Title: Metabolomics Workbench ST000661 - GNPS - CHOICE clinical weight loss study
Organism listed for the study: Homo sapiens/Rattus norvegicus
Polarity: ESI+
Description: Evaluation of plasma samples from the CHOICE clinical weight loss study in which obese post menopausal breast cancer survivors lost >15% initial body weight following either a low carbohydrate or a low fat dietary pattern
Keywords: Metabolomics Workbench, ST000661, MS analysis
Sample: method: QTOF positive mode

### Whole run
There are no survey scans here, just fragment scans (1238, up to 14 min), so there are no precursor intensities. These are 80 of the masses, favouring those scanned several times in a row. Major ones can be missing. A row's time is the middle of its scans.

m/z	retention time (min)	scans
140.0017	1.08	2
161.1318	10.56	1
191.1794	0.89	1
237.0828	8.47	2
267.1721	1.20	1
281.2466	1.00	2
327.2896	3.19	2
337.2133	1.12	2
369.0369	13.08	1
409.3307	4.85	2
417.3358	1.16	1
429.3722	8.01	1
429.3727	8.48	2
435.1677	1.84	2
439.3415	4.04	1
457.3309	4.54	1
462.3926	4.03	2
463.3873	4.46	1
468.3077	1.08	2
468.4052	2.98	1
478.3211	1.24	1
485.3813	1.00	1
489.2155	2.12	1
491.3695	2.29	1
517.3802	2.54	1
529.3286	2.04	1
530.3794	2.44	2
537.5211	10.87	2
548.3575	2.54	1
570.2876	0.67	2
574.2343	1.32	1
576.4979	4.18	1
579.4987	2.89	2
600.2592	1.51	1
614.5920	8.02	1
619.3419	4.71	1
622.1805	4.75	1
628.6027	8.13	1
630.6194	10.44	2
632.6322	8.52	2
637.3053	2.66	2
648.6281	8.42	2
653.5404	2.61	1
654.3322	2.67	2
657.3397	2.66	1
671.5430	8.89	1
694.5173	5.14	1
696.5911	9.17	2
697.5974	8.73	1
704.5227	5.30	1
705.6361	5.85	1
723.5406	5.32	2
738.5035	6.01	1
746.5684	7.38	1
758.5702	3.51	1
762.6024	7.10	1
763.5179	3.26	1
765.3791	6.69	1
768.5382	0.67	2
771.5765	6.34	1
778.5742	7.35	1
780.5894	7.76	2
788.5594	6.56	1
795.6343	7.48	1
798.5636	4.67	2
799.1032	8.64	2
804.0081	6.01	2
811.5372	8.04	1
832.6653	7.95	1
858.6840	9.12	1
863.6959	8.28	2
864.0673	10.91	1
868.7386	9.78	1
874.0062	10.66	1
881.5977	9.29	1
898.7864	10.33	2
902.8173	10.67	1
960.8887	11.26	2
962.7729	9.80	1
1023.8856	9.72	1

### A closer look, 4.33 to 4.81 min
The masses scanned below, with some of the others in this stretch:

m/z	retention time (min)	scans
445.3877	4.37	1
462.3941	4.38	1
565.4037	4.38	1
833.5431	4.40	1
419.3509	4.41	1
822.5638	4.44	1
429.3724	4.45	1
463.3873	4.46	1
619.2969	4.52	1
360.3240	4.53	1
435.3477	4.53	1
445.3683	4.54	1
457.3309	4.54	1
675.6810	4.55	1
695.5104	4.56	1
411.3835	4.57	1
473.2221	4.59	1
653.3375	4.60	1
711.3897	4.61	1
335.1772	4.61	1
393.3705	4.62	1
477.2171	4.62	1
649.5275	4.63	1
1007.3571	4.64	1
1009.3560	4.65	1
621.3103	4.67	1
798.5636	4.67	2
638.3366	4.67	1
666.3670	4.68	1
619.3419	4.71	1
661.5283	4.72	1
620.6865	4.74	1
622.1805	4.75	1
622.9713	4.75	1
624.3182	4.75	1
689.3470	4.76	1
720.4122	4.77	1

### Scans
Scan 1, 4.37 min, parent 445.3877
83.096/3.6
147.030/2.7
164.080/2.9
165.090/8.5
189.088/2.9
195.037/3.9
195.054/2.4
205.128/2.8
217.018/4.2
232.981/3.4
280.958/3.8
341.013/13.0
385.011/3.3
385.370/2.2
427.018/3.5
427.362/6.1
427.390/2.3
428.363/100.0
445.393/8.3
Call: Ranked ion formulas (unconfirmed): C25H50N4NaO+, score 0.10. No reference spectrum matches.

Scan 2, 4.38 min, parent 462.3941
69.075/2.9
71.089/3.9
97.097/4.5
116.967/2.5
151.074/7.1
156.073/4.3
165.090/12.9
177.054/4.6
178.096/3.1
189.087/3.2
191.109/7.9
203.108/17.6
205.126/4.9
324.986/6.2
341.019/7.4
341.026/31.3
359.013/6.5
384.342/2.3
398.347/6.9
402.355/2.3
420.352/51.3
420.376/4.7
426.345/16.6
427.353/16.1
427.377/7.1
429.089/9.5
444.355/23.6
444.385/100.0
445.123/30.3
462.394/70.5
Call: Best ion formula, uncertain: C29H52NO3+. A better scan would help confirm this.

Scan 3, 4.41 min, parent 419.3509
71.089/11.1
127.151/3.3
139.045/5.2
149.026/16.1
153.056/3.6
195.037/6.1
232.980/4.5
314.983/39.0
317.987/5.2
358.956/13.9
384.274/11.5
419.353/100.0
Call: Best ion formula, uncertain: C27H47O3+. A better scan would help confirm this.

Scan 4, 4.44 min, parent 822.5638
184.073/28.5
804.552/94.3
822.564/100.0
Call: A weak lead: PC 38:6;O, C46H80NO9P, [M+H]+. (p = 0.53).
Fragment ions: m/z 184.073 C5H15NO4P+ | m/z 804.552 C46H79NO8P+ (H2O lost) | m/z 822.564 C46H81NO9P+ (precursor)

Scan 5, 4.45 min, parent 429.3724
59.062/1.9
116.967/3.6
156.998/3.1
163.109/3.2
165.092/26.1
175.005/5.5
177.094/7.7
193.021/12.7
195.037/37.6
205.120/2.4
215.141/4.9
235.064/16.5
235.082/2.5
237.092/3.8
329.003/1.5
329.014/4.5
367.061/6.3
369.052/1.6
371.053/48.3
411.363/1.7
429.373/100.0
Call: Best ion formula, uncertain: C29H49O2+. A better scan would help confirm this.

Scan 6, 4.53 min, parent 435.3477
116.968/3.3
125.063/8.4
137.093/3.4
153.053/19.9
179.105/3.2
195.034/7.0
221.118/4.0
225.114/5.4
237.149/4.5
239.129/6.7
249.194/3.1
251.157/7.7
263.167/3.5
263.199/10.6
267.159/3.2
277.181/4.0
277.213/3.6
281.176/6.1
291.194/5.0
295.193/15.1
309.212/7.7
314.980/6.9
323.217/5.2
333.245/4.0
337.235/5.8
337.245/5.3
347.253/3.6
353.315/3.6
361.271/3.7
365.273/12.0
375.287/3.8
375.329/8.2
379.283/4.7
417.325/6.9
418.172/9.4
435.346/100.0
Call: Best ion formula, uncertain: C27H47O4+. A better scan would help confirm this.

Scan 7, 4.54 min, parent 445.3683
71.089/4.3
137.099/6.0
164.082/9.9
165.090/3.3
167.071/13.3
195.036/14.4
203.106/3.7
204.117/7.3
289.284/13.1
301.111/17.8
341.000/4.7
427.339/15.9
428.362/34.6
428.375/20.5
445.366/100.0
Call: Ion formula C29H49O3+; adduct and structure open. A better scan would help confirm this.

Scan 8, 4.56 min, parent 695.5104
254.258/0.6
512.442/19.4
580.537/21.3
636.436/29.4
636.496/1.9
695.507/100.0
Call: Lipid SM 32:2;O2 (C37H73N2O6P, [M+Na]+); chains and positions are not fixed. (p = 0.96).
Fragment ions: m/z 512.442 C32H59NNaO2+ | m/z 636.436 C34H64NNaO6P+ (C3H9N lost) | m/z 695.507 C37H73N2NaO6P+ (precursor)

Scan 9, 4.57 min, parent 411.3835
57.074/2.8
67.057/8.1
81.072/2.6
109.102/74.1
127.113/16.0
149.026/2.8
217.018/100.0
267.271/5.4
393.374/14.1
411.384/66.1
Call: Best ion formula, uncertain: C26H51O3+. Another ion of the same compound would help confirm this.

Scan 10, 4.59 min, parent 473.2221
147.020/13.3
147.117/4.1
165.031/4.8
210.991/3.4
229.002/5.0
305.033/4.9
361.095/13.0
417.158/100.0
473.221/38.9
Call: Precursor loses C4H8 to 417.158. Ranked ion formulas (unconfirmed): C23H39O6P2+, score 0.42. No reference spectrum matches.

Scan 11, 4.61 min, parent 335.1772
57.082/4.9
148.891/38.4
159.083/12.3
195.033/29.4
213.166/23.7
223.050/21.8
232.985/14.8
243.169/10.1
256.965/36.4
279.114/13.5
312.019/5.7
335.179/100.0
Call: Best ion formula, uncertain: C19H28O3P+. Possibly formed in the source.

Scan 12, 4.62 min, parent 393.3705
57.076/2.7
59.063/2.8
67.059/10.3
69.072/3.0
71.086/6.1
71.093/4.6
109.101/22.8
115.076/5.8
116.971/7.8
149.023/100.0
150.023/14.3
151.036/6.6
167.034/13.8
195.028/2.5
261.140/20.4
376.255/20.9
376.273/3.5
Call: Best ion formula, uncertain: C26H49O2+. A better scan would help confirm this. Some main peaks are unassigned, so the spectrum may be mixed.

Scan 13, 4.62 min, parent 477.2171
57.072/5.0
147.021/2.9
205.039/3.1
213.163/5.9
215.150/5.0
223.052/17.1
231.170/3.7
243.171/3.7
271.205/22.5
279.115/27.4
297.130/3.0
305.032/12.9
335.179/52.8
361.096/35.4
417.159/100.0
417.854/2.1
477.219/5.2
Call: Ranked ion formulas (unconfirmed): C23H33N4O5S+, score 0.09. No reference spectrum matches.

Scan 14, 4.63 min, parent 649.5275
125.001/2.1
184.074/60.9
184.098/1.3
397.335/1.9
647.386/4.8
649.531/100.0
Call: [M+H]+ of SM 30:0;O2, C35H73N2O6P (rule-based lipid annotation).
Fragment ions: m/z 184.074 C5H15NO4P+ | m/z 649.531 C35H74N2O6P+ (precursor)

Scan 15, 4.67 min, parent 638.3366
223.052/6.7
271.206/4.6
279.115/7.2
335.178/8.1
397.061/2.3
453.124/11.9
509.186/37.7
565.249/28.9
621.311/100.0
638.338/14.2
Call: Best ion formula, uncertain: C33H54NO7P2+. (p = 0.59).
Chance of each structure for C33H50O7P2 [M+NH4]+: CC(C)(C)c1ccc(OP2OCC3(CO2)COP(=O)(Oc2ccc(C(C)(C)C)cc2C(C)(C)C)OC3)c(C(C)(C)C)c1: 0.39 | not listed: 0.61
Fragment ions: m/z 223.052 C11H12O3P+ | m/z 271.206 C19H27O+ | m/z 279.115 C15H20O3P+ | m/z 335.178 C19H28O3P+ | m/z 453.124 C21H27O7P2+ | m/z 509.186 C25H35O7P2+ | m/z 565.249 C29H43O7P2+ (C4H11N lost) | m/z 621.311 C33H51O7P2+ (NH3 lost) | m/z 638.338 C33H54NO7P2+ (precursor)

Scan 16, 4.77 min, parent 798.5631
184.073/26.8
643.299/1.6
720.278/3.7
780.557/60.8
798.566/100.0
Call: C44H81NO9P+; most likely C44H80NO9P as [M+H]+. No structure assigned. (p = 0.88). Likely class: Glycerophospholipids.
Fragment ions: m/z 184.073 C5H15NO4P+ | m/z 780.557 C44H79NO8P+ (H2O lost) | m/z 798.566 C44H81NO9P+ (precursor)

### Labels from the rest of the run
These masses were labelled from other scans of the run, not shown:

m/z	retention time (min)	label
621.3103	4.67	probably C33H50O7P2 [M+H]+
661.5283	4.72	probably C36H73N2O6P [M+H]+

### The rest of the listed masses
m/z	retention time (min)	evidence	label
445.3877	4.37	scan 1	not assigned
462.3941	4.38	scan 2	tentatively C29H52NO3+
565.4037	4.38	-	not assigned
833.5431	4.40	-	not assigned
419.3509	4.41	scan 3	tentatively C27H47O3+
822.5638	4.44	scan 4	tentatively PC 38:6;O, C46H80NO9P [M+H]+
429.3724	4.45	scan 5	tentatively C29H49O2+
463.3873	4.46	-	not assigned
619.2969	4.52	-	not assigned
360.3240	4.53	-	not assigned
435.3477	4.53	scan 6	tentatively C27H47O4+
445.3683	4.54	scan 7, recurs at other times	probably C29H49O3+ (perhaps background, or a peak's tail)
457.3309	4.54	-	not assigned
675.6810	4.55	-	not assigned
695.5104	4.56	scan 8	SM 32:2;O2, C37H73N2O6P [M+Na]+
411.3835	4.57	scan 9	tentatively C26H51O3+
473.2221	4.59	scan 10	not assigned
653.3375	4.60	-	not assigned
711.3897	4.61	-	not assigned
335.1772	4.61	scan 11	tentatively C19H28O3P+
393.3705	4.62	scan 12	tentatively C26H49O2+ (the spectrum may be mixed)
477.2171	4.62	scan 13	not assigned
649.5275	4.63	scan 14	SM 30:0;O2, C35H73N2O6P [M+H]+
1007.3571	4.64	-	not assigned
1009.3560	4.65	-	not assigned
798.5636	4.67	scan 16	probably C44H80NO9P [M+H]+
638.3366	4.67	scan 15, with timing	probably [M+NH4]+ of the molecule that gives 621.3103 (C33H50O7P2)
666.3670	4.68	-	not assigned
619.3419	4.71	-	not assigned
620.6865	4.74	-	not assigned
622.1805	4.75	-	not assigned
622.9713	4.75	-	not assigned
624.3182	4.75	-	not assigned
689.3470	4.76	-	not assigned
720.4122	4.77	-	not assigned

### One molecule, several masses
- At 4.67 min, 2 masses probably come from one molecule, C33H50O7P2: 621.3103 [M+H]+ and 638.3366 [M+NH4]+.